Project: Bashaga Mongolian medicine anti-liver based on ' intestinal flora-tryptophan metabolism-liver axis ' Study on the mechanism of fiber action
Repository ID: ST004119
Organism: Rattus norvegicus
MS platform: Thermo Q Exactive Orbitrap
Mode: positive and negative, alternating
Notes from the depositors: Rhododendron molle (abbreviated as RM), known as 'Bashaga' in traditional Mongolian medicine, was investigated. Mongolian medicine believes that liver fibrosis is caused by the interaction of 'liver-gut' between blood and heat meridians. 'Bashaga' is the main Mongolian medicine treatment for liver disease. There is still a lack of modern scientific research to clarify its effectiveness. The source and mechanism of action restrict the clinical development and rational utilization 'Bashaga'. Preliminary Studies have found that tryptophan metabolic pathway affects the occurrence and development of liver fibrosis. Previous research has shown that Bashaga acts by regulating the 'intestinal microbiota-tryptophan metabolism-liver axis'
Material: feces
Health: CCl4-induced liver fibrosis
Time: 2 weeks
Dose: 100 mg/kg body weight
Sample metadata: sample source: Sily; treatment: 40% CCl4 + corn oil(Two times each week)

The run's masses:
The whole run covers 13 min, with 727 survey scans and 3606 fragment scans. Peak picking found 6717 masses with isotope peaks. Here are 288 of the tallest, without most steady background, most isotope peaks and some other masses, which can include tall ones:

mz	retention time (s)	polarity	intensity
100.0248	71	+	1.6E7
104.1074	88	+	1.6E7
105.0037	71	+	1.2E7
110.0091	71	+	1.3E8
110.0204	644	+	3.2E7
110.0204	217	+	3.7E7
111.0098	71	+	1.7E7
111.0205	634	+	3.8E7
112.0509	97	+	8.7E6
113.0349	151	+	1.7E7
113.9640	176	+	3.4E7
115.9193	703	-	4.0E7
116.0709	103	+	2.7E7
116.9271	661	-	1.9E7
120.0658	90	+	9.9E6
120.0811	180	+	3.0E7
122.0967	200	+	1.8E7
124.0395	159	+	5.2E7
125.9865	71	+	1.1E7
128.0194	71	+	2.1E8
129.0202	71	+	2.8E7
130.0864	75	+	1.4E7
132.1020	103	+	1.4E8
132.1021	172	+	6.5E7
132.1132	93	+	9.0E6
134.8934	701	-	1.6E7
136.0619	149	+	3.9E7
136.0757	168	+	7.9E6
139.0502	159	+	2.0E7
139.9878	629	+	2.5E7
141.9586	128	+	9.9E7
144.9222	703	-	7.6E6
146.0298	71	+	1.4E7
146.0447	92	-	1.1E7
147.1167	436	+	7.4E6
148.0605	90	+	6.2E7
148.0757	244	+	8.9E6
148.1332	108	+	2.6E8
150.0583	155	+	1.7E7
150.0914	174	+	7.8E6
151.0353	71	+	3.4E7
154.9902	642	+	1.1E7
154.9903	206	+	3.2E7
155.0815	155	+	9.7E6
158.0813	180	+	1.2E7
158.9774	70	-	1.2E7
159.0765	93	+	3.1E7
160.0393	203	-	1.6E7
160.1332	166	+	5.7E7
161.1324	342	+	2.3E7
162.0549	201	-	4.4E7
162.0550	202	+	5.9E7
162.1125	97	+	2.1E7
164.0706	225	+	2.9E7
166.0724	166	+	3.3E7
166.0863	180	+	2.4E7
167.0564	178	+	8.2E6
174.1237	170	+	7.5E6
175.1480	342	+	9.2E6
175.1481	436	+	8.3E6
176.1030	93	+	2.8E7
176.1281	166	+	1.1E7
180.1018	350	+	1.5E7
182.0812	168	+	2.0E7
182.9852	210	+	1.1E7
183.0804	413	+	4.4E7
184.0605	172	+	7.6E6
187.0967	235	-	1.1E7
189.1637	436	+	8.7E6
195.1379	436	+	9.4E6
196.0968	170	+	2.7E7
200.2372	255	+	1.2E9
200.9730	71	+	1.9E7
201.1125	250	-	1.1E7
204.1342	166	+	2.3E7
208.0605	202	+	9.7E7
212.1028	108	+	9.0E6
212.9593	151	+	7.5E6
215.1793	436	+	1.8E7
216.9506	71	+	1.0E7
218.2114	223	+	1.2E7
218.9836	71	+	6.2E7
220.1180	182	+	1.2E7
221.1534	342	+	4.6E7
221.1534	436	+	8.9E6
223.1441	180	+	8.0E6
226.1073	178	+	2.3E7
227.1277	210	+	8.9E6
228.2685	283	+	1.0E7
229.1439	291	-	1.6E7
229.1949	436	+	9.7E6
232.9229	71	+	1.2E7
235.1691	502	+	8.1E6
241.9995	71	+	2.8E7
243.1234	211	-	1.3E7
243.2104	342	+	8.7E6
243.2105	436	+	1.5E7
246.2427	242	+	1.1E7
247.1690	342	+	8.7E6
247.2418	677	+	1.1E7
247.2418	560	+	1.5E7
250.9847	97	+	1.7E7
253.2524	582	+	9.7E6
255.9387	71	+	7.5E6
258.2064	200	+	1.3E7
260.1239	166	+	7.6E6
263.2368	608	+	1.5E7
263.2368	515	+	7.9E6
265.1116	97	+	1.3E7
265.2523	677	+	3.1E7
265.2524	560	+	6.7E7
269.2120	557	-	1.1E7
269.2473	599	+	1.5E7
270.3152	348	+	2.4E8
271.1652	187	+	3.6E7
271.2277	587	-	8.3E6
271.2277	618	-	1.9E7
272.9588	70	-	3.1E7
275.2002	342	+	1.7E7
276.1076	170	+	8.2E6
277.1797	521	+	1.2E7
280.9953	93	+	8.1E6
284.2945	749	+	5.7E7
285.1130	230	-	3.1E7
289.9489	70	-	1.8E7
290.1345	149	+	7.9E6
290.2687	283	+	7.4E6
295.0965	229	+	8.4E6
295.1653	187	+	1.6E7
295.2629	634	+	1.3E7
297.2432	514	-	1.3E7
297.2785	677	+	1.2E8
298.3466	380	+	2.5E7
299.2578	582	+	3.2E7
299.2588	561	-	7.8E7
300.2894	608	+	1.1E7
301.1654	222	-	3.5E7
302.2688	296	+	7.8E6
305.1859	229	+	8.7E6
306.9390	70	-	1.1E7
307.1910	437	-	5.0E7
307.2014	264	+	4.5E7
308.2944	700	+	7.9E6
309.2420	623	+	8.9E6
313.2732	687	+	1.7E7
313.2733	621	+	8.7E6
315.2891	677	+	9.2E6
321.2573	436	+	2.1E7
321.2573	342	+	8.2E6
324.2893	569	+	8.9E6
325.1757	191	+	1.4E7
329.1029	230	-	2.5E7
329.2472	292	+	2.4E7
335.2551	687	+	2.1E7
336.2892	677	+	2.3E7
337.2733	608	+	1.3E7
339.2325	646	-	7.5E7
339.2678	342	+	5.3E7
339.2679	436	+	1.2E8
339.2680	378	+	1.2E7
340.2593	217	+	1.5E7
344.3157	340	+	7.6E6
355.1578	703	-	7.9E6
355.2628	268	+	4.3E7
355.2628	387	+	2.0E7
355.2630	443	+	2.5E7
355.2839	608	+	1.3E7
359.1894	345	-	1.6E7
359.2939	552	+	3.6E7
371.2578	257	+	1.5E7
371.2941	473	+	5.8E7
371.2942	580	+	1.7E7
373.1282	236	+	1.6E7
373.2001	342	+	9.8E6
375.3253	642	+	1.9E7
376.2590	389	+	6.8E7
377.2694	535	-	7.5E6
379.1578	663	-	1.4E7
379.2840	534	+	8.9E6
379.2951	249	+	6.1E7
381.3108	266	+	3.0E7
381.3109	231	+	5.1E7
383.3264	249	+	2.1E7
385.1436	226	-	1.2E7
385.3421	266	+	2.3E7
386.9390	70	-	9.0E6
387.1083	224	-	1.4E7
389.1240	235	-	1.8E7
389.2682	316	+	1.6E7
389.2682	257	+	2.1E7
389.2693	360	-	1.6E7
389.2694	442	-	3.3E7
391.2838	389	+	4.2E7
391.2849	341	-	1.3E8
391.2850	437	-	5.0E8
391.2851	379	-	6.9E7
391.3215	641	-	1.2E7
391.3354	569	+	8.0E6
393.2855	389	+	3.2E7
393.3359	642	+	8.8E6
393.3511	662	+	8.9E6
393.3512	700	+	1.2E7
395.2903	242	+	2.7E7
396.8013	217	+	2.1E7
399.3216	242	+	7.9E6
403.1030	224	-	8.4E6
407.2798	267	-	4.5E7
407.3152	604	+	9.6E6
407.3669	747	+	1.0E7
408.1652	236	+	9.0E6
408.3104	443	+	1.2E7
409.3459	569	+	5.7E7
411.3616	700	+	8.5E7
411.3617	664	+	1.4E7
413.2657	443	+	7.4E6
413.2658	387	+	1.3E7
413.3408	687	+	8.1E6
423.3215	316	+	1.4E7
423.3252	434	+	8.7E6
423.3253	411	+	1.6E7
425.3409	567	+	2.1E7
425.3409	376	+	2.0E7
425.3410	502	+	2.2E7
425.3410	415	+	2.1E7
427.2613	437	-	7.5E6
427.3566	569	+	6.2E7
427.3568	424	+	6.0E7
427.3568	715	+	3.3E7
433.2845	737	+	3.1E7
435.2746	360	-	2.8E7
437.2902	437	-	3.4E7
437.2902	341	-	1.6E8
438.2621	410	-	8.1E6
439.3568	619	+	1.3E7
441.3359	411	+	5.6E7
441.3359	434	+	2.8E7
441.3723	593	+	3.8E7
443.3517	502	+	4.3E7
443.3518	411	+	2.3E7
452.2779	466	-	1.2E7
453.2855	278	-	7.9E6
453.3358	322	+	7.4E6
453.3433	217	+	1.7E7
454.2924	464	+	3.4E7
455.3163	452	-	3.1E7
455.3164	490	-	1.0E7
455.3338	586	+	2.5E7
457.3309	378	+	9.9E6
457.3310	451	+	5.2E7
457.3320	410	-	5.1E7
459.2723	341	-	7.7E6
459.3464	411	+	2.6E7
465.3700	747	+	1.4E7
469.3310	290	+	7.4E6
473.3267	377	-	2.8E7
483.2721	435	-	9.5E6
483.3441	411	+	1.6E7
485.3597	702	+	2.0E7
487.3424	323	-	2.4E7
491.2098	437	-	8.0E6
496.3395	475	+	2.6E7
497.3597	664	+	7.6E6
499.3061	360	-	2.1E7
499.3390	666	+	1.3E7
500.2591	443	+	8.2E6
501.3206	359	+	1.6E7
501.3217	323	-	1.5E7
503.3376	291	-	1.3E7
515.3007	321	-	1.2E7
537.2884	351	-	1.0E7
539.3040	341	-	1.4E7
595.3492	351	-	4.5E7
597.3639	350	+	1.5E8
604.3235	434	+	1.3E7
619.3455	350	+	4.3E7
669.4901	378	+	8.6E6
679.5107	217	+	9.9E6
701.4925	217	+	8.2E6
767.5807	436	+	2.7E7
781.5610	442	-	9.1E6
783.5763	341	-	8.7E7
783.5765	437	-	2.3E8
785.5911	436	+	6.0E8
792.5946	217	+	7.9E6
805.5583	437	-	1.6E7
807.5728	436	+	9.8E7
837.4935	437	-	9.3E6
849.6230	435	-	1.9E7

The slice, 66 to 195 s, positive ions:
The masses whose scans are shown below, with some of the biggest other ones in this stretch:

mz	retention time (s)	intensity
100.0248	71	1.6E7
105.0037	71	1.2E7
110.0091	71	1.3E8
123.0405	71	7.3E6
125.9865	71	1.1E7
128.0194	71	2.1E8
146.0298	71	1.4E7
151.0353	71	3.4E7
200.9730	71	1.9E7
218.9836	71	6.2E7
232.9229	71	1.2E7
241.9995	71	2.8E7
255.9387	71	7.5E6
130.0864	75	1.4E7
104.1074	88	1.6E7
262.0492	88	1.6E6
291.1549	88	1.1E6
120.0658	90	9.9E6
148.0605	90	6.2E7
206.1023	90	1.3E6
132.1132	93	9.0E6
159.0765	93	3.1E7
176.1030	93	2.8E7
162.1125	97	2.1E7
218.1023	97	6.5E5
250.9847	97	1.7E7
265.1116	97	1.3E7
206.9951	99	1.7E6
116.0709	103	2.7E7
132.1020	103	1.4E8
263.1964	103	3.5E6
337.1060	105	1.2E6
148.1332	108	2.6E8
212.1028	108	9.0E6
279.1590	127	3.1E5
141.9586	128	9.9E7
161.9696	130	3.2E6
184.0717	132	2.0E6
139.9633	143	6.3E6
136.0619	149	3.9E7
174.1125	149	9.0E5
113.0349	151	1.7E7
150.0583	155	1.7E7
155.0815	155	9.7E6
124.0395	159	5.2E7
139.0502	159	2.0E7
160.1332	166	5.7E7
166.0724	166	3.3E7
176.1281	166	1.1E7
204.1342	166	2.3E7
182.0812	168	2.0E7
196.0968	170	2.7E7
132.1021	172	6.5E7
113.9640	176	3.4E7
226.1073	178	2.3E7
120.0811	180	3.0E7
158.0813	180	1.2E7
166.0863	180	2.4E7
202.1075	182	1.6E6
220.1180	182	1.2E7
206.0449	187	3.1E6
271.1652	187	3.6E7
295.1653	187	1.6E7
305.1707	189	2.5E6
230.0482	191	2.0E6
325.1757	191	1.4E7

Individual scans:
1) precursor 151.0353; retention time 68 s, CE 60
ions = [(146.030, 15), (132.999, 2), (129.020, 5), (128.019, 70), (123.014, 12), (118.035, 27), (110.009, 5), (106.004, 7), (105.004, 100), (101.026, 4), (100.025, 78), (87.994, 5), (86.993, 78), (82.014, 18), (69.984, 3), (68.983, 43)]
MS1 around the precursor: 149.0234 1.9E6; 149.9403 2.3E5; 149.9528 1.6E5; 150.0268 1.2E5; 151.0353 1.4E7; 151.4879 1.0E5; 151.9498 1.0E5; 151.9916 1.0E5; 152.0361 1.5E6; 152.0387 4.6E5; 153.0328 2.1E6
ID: Reads as magnesium adduct ion (MgC5H7N2O2+). (p = 0.79)

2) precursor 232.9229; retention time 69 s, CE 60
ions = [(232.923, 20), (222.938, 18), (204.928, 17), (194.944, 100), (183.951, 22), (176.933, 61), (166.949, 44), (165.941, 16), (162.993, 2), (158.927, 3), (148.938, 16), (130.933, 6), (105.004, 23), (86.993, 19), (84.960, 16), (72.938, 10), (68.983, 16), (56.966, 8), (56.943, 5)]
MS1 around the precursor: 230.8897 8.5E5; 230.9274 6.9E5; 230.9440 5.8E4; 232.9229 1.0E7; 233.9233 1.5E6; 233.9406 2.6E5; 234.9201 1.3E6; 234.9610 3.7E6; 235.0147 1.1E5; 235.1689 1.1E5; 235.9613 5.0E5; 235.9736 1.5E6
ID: Reads as inorganic or metal-containing ion. (p = 0.80)

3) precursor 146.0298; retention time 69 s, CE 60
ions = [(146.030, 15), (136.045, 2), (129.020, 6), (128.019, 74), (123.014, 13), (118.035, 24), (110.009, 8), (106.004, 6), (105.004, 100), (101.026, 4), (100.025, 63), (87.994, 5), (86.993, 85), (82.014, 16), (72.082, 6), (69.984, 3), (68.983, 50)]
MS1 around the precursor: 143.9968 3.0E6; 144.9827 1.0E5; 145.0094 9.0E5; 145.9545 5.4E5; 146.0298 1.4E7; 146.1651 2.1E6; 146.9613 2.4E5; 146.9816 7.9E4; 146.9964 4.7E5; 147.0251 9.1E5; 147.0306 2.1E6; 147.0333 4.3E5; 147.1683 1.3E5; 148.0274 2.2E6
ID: Reads as magnesium adduct ion (MgC3H8NO4+). (p = 0.64)

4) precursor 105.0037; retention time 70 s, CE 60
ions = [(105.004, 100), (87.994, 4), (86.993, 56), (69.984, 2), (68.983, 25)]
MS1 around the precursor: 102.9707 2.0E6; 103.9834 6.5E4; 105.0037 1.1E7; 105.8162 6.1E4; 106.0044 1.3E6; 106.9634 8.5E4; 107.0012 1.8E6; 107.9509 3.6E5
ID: Reads as magnesium adduct ion (MgCH5O4+). (p = 0.92)

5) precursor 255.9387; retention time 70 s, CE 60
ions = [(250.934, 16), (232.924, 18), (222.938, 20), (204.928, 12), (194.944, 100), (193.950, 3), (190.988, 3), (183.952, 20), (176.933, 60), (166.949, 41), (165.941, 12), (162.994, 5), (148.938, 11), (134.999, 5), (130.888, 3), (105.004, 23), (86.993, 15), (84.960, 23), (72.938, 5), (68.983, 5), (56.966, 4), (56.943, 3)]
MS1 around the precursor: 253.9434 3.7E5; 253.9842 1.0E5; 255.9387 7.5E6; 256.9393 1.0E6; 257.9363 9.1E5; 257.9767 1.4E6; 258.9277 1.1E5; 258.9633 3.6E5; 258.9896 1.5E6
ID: Reads as inorganic or metal-containing ion. (p = 0.80)

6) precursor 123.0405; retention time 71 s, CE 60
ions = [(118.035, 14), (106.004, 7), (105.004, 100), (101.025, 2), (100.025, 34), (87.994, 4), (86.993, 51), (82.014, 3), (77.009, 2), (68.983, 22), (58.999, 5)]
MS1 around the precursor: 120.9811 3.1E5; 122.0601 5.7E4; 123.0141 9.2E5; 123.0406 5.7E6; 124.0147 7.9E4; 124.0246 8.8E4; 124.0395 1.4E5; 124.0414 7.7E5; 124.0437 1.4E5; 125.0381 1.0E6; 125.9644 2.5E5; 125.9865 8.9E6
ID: Reads as magnesium adduct ion (MgC4H7N2O+). This scan alone may not settle the call. (p = 0.83)

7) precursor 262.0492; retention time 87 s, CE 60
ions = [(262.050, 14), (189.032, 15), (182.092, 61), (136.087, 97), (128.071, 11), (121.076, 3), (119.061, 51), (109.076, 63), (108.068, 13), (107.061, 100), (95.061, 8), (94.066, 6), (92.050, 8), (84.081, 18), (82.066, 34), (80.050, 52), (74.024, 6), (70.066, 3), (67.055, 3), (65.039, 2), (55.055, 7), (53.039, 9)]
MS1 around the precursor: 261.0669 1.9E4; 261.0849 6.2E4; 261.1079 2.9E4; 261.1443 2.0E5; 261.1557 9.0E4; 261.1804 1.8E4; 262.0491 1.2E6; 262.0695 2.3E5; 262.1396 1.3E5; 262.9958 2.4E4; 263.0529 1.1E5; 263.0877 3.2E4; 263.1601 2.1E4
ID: Likely formula C8H11N3O5S ([M+H]+, ion C8H12N3O5S+). (p = 0.91).
Peak formulas, by exact mass: m/z 262.050 precursor; m/z 182.092 C8H12N3O2+; m/z 136.087 C7H10N3+; m/z 128.071 C6H10NO2+; m/z 119.061 C7H7N2+; m/z 109.076 C6H9N2+; m/z 108.068 C6H8N2+•; m/z 107.061 C6H7N2+; m/z 95.061 C5H7N2+; m/z 94.066 C6H8N+; m/z 92.050 C6H6N+; m/z 84.081 C5H10N+; m/z 82.066 C5H8N+; m/z 80.050 C5H6N+; m/z 74.024 C2H4NO2+; m/z 55.055 C4H7+; m/z 53.039 C4H5+

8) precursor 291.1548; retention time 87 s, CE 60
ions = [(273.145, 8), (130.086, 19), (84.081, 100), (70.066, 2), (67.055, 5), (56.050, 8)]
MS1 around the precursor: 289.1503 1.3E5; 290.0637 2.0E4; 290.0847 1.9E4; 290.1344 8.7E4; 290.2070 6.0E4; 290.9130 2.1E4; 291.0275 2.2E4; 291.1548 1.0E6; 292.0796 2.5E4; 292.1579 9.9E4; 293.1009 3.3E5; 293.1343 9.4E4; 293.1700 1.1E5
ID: Composition C12H23N2O6+; not identified further. (p = 0.99). Likely class: Carboxylic acids and derivatives.
Peak formulas, by exact mass: m/z 273.145 C12H21N2O5+; m/z 130.086 C6H12NO2+; m/z 84.081 C5H10N+; m/z 67.055 C5H7+; m/z 56.050 C3H6N+

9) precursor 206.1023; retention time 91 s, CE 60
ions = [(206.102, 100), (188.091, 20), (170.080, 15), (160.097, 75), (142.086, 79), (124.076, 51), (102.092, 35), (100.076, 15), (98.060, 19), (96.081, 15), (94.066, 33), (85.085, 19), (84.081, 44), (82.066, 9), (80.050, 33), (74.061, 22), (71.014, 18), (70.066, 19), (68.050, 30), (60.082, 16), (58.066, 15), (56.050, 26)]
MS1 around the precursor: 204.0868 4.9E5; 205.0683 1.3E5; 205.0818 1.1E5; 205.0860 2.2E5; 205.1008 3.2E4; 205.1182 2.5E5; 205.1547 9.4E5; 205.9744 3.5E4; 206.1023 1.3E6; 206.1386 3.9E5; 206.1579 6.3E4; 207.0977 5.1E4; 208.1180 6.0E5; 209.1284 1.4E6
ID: Likely formula C8H15NO5 ([M+H]+, ion C8H16NO5+). (p = 0.95).
Possible structures for C8H15NO5 [M+H]+ (probability): Casuarine, OCC1C(O)C(O)C2C(O)C(O)CN12: 0.10; none of these: 0.90
Peak formulas, by exact mass: m/z 206.102 precursor; m/z 160.097 C7H14NO3+; m/z 142.086 C7H12NO2+; m/z 124.076 C7H10NO+; m/z 102.092 C5H12NO+; m/z 100.076 C5H10NO+; m/z 98.060 C5H8NO+; m/z 96.081 C6H10N+; m/z 94.066 C6H8N+; m/z 84.081 C5H10N+; m/z 82.066 C5H8N+; m/z 80.050 C5H6N+; m/z 74.061 C3H8NO+; m/z 71.014 C3H3O2+; m/z 70.066 C4H8N+; m/z 68.050 C4H6N+; m/z 60.082 C3H10N+; m/z 58.066 C3H8N+; m/z 56.050 C3H6N+

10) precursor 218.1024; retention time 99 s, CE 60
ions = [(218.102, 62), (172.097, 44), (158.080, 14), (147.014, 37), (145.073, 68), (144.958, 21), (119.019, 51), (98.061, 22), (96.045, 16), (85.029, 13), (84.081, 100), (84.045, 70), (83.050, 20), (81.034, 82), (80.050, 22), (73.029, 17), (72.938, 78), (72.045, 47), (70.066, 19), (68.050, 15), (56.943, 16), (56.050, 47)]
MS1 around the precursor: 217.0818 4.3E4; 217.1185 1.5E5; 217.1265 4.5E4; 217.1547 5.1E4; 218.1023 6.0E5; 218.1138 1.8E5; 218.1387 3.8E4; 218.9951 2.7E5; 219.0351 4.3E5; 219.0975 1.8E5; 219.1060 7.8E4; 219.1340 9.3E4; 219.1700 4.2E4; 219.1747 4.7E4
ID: Best ion formula, uncertain: C9H16NO5+. (p = 0.80).
Possible structures for C9H15NO5 [M+H]+ (probability): COC1OC2CN3CC3OC2C(O)C1O: 0.20; COC1OC2C(O)COC2C1NC(C)=O: 0.06; CC(=O)NC1COC(C2CO2)C(O)C1O: 0.03; none of these: 0.71
Peak formulas, by exact mass: m/z 218.102 precursor; m/z 172.097 C8H14NO3+; m/z 98.061 C5H8NO+; m/z 96.045 C5H6NO+; m/z 85.029 C4H5O2+; m/z 84.081 C5H10N+; m/z 84.045 C4H6NO+; m/z 83.050 C5H7O+; m/z 81.034 C5H5O+; m/z 80.050 C5H6N+; m/z 73.029 C3H5O2+; m/z 72.045 C3H6NO+; m/z 70.066 C4H8N+; m/z 68.050 C4H6N+; m/z 56.050 C3H6N+

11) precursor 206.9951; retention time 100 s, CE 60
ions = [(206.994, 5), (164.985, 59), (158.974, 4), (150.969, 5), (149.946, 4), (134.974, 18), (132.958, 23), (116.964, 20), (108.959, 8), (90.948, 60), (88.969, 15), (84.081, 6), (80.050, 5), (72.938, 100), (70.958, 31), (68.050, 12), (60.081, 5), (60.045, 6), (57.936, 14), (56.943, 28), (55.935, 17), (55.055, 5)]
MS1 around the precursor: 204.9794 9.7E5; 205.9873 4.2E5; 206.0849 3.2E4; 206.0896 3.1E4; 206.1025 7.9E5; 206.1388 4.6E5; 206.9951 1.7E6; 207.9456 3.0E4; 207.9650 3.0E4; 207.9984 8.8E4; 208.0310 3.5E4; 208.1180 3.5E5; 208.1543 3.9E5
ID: Reads as inorganic or metal-containing ion. (p = 0.65)

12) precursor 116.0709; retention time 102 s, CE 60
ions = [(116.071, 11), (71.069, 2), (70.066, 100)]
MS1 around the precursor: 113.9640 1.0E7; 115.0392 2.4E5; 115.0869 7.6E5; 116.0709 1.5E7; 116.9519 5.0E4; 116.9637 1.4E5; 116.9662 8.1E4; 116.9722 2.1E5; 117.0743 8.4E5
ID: Composition C5H10NO2+; not identified further. (p = 0.92).
Possible structures for C5H9NO2 [M+H]+ (probability): Proline, O=C(O)C1CCCN1: 0.32; none of these: 0.68
Peak formulas, by exact mass: m/z 116.071 precursor; m/z 70.066 C4H8N+

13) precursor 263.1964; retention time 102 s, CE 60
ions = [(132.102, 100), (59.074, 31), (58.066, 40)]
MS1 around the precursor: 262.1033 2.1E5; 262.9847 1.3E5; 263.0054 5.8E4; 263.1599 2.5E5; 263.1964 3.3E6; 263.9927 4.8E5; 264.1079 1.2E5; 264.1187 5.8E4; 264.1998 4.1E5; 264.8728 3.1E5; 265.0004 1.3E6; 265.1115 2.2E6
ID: Composition C12H27N2O4+; not identified further. (p = 1.00).
Peak formulas, by exact mass: m/z 132.102 C6H14NO2+; m/z 58.066 C3H8N+

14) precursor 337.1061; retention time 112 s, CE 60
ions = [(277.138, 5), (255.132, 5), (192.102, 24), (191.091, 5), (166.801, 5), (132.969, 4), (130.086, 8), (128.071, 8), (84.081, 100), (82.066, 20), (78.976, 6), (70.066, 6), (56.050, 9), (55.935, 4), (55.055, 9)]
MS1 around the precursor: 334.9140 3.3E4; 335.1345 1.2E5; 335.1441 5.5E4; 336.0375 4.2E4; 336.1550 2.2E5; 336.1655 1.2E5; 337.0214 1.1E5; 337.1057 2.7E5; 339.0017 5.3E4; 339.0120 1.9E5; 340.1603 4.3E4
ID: By mass alone: 128.071 C6H10NO2+, 84.081 C5H10N+, 82.066 C5H8N+. Candidate ion formulas, none certain: C15H18ClN4O3+, score 0.10.

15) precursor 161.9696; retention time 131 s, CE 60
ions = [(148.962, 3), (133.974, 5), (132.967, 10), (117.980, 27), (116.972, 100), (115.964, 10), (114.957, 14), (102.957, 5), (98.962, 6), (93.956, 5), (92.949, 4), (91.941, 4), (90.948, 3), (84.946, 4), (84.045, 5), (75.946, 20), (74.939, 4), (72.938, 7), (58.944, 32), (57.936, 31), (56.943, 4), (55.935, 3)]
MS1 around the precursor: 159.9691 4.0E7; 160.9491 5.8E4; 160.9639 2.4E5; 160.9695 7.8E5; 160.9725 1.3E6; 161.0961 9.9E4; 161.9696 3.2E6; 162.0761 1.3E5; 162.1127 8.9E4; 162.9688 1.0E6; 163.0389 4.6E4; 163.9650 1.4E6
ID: Reads as inorganic or metal-containing ion. (p = 0.80)

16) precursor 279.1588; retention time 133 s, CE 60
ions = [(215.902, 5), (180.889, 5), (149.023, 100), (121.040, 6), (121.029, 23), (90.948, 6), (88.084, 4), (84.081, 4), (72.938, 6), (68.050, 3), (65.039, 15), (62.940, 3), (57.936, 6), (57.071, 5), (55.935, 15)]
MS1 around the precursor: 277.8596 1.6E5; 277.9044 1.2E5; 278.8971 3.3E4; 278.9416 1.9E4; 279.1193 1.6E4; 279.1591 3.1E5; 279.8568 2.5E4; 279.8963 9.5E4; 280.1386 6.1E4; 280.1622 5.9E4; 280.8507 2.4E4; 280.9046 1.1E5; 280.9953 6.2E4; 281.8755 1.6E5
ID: Likely formula C16H22O4 ([M+H]+, ion C16H23O4+). (p = 1.00). Likely class: Benzene and substituted derivatives.
Peak formulas, by exact mass: m/z 149.023 C8H5O3+; m/z 121.029 C7H5O2+; m/z 65.039 C5H5+; m/z 57.071 C4H9+

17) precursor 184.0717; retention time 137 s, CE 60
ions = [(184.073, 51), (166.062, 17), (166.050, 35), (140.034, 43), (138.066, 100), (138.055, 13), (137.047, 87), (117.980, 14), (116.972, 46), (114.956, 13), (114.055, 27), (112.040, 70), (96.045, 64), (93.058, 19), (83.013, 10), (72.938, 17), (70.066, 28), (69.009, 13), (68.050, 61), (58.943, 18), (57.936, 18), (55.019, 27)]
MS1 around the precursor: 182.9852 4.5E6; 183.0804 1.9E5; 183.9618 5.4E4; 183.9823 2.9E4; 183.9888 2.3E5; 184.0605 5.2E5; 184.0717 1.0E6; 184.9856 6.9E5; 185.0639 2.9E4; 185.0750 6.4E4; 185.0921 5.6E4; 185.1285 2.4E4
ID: Likely formula C7H9N3O3 ([M+H]+, ion C7H10N3O3+). (p = 0.92).
Possible structures for C7H9N3O3 [M+H]+ (probability): Cc1nc(N)[nH]c(=O)c1CC(=O)O: 0.36; none of these: 0.64
Peak formulas, by exact mass: m/z 184.073 precursor; m/z 166.062 C7H8N3O2+; m/z 140.034 C6H6NO3+; m/z 138.066 C6H8N3O+; m/z 114.055 C5H8NO2+; m/z 112.040 C5H6NO2+; m/z 96.045 C5H6NO+; m/z 93.058 C6H7N+•; m/z 83.013 C4H3O2+; m/z 70.066 C4H8N+; m/z 69.009 C2HN2O+; m/z 68.050 C4H6N+; m/z 55.019 C3H3O+

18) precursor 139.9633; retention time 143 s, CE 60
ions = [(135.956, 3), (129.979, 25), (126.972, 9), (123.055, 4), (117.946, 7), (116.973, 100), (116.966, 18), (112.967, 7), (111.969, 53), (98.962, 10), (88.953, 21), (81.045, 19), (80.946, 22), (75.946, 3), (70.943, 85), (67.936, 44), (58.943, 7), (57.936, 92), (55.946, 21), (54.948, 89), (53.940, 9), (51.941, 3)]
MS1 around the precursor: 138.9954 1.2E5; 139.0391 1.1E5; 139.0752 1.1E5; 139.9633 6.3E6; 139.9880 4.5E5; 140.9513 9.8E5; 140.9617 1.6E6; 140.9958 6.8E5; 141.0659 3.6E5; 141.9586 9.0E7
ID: Reads as inorganic or metal-containing ion. (p = 0.80)

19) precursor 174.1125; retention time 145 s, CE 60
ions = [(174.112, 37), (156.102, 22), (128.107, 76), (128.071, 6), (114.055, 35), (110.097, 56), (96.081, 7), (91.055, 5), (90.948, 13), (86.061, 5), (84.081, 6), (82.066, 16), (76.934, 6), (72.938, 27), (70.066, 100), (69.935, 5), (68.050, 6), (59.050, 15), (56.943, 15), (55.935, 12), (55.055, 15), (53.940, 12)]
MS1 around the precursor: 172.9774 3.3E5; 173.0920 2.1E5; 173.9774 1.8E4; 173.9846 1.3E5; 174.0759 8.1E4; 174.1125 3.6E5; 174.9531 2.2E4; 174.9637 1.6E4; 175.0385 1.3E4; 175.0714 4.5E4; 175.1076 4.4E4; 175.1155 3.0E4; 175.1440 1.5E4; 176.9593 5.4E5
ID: Likely formula C8H15NO3 ([M+H]+, ion C8H16NO3+). (p = 0.97).
Peak formulas, by exact mass: m/z 174.112 precursor; m/z 156.102 C8H14NO2+; m/z 128.107 C7H14NO+; m/z 128.071 C6H10NO2+; m/z 114.055 C5H8NO2+; m/z 110.097 C7H12N+; m/z 96.081 C6H10N+; m/z 91.055 C7H7+; m/z 86.061 C4H8NO+; m/z 84.081 C5H10N+; m/z 82.066 C5H8N+; m/z 70.066 C4H8N+; m/z 68.050 C4H6N+; m/z 59.050 C3H7O+; m/z 55.055 C4H7+

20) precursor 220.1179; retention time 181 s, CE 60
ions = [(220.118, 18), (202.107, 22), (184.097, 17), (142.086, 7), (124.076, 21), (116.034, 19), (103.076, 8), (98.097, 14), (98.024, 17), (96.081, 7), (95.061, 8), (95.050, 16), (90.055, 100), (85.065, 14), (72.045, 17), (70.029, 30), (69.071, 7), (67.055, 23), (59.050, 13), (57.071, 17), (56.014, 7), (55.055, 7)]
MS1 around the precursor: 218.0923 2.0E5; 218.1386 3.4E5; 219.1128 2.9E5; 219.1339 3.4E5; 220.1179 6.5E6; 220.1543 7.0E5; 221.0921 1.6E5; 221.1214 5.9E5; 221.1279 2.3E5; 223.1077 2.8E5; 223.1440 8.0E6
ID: pantothenic acid, C9H17NO5, [M+H]+, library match (level 2). SMILES CC(C)(CO)C(O)C(=O)NCCC(=O)O. Compound class: Organic oxygen compounds / Organooxygen compounds.
Peak formulas, by exact mass: m/z 220.118 precursor; m/z 202.107 C9H16NO4+; m/z 184.097 C9H14NO3+; m/z 142.086 C7H12NO2+; m/z 124.076 C7H10NO+; m/z 116.034 C4H6NO3+ (piece *C(=O)NCCC(=O)O); m/z 103.076 C5H11O2+ (piece *C(O)C(C)(C)CO); m/z 98.024 C4H4NO2+; m/z 96.081 C6H10N+; m/z 95.050 C6H7O+; m/z 90.055 C3H8NO2+; m/z 85.065 C5H9O+; m/z 72.045 C3H6NO+; m/z 70.029 C3H4NO+; m/z 69.071 C5H9+; m/z 67.055 C5H7+; m/z 59.050 C3H7O+; m/z 57.071 C4H9+; m/z 56.014 C2H2NO+; m/z 55.055 C4H7+

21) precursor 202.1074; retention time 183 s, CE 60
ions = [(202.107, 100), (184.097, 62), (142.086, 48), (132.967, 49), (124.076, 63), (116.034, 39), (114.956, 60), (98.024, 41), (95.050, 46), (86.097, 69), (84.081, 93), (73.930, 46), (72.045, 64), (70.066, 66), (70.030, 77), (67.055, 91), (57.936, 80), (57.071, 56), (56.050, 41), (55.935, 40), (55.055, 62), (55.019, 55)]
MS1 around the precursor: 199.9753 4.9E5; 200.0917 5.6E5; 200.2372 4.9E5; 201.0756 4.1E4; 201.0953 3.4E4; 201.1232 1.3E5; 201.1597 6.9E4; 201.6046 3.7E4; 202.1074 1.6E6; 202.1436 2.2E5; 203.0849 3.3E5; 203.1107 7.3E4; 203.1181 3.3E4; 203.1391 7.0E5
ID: Comes out with scan 20, and the two masses fit one molecule, C9H17NO5, as [M+H]+ there and [M+H-H2O]+ here. That would make the ion C9H16NO4+.
Peak formulas, by exact mass: m/z 202.107 precursor; m/z 184.097 C9H14NO3+; m/z 142.086 C7H12NO2+; m/z 124.076 C7H10NO+; m/z 116.034 C4H6NO3+; m/z 98.024 C4H4NO2+; m/z 95.050 C6H7O+; m/z 86.097 C5H12N+; m/z 84.081 C5H10N+; m/z 72.045 C3H6NO+; m/z 70.066 C4H8N+; m/z 70.030 C3H4NO+; m/z 67.055 C5H7+; m/z 57.071 C4H9+; m/z 56.050 C3H6N+; m/z 55.055 C4H7+; m/z 55.019 C3H3O+

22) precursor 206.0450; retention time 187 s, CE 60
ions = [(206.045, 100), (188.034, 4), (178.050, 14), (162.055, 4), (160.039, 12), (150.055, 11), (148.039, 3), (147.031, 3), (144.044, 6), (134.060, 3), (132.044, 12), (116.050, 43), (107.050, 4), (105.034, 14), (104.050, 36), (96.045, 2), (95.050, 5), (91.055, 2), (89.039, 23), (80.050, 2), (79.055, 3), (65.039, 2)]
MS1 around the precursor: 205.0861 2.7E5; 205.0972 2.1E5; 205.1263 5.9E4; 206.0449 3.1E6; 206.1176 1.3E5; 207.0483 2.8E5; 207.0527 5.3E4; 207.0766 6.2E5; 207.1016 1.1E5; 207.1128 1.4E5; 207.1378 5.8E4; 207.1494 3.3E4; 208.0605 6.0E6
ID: Likely formula C10H7NO4 ([M+H]+, ion C10H8NO4+). (p = 0.97).
Peak formulas, by exact mass: m/z 206.045 precursor; m/z 188.034 C10H6NO3+; m/z 178.050 C9H8NO3+; m/z 162.055 C9H8NO2+; m/z 160.039 C9H6NO2+; m/z 150.055 C8H8NO2+; m/z 144.044 C9H6NO+; m/z 134.060 C8H8NO+; m/z 132.044 C8H6NO+; m/z 116.050 C8H6N+; m/z 107.050 C7H7O+; m/z 105.034 C7H5O+; m/z 104.050 C7H6N+; m/z 91.055 C7H7+; m/z 89.039 C7H5+; m/z 65.039 C5H5+

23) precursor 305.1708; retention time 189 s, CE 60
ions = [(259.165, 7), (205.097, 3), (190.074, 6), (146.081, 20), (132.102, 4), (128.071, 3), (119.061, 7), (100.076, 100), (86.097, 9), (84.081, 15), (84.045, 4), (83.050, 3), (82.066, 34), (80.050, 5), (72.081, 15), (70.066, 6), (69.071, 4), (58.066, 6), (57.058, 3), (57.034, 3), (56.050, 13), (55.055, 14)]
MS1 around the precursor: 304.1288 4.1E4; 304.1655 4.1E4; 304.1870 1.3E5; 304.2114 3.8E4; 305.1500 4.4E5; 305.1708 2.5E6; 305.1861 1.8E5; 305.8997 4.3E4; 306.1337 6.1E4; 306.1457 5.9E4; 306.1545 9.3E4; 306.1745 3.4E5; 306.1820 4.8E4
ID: Likely formula C13H24N2O6 ([M+H]+, ion C13H25N2O6+). (p = 0.93). Likely class: Carboxylic acids and derivatives.
Possible structures for C13H24N2O6 [M+H]+ (probability): CCC(C)C(NC(=O)C(NC(C)C(=O)O)C(C)O)C(=O)O (in silico): 0.05; CCC(C)C(NC(=O)C(C)NC(C(=O)O)C(C)O)C(=O)O (in silico): 0.05; none of these: 0.90
Peak formulas, by exact mass: m/z 259.165 C12H23N2O4+; m/z 146.081 C6H12NO3+; m/z 119.061 C7H7N2+; m/z 100.076 C5H10NO+; m/z 86.097 C5H12N+; m/z 84.081 C5H10N+; m/z 82.066 C5H8N+; m/z 80.050 C5H6N+; m/z 72.081 C4H10N+; m/z 70.066 C4H8N+; m/z 58.066 C3H8N+; m/z 56.050 C3H6N+; m/z 55.055 C4H7+

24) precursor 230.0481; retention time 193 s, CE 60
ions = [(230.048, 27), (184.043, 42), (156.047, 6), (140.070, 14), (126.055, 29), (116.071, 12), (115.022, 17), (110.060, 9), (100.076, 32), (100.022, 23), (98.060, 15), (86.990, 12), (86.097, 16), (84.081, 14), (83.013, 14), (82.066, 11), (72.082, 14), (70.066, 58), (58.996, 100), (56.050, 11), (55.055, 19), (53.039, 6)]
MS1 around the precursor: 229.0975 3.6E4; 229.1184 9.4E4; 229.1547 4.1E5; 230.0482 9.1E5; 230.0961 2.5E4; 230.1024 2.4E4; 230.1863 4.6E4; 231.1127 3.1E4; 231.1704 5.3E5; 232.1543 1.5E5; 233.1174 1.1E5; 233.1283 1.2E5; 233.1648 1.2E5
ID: Best ion formula, uncertain: C9H12NO4S+. (p = 0.78).
Peak formulas, by exact mass: m/z 230.048 precursor; m/z 184.043 C8H10NO2S+; m/z 140.070 C7H10NO2+; m/z 126.055 C6H8NO2+; m/z 116.071 C5H10NO2+; m/z 115.022 C5H7OS+; m/z 110.060 C6H8NO+; m/z 100.076 C5H10NO+; m/z 100.022 C4H6NS+; m/z 98.060 C5H8NO+; m/z 86.990 C3H3OS+; m/z 84.081 C5H10N+; m/z 83.013 C4H3O2+; m/z 82.066 C5H8N+; m/z 70.066 C4H8N+; m/z 58.996 C2H3S+; m/z 56.050 C3H6N+; m/z 55.055 C4H7+; m/z 53.039 C4H5+

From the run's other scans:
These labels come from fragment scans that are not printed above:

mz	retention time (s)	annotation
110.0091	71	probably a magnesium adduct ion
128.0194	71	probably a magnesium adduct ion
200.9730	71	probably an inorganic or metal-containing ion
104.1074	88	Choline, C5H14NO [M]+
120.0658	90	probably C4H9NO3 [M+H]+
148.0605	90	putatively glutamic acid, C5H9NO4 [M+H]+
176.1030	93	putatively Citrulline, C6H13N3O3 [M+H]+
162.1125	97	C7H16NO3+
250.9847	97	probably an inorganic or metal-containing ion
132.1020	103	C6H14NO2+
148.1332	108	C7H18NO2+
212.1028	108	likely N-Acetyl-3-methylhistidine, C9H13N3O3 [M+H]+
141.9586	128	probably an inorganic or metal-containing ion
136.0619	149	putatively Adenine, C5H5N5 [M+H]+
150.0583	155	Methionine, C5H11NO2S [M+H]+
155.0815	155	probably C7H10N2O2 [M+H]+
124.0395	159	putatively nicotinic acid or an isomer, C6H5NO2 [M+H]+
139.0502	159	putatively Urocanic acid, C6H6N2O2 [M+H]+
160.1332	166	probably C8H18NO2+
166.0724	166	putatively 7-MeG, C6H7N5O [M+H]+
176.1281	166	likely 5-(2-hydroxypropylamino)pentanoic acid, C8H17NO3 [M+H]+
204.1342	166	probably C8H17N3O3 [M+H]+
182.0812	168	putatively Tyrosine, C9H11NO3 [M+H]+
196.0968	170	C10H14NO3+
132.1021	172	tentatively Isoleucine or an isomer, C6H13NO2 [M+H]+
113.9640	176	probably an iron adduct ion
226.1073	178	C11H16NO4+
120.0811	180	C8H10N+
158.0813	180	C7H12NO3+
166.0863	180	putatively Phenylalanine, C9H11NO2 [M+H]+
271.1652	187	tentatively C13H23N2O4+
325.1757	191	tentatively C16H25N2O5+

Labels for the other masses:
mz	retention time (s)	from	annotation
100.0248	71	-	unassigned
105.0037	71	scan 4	probably a magnesium adduct ion
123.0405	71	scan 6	probably a magnesium adduct ion
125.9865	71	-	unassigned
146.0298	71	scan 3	probably a magnesium adduct ion
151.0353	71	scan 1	probably a magnesium adduct ion
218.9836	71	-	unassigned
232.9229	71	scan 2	probably an inorganic or metal-containing ion
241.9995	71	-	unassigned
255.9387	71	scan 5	probably an inorganic or metal-containing ion
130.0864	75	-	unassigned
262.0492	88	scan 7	probably C8H11N3O5S [M+H]+
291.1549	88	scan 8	C12H23N2O6+
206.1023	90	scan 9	probably C8H15NO5 [M+H]+
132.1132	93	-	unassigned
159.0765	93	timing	probably [M+H-NH3]+ of the molecule that gives 176.1030 (putatively Citrulline)
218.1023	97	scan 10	tentatively C9H16NO5+
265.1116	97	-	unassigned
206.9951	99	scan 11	probably an inorganic or metal-containing ion
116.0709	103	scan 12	C5H10NO2+
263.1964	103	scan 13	C12H27N2O4+
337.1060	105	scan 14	unassigned
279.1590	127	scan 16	probably C16H22O4 [M+H]+
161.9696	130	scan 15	probably an inorganic or metal-containing ion
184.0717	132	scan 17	probably C7H9N3O3 [M+H]+
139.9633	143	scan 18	probably an inorganic or metal-containing ion
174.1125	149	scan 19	probably C8H15NO3 [M+H]+
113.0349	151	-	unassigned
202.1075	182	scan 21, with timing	probably [M+H-H2O]+ of the molecule that gives 220.1180 (putatively pantothenic acid)
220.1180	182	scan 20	putatively pantothenic acid, C9H17NO5 [M+H]+
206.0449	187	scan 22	probably C10H7NO4 [M+H]+
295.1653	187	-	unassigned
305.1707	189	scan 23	probably C13H24N2O6 [M+H]+
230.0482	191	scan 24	tentatively C9H12NO4S+

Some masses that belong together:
- At 93 s, 2 masses probably come from one molecule, putatively Citrulline (C6H13N3O3): 176.1030 [M+H]+ and 159.0765 [M+H-NH3]+.
- At 182 s, 2 masses probably come from one molecule, putatively pantothenic acid (C9H17NO5): 220.1180 [M+H]+ and 202.1075 [M+H-H2O]+.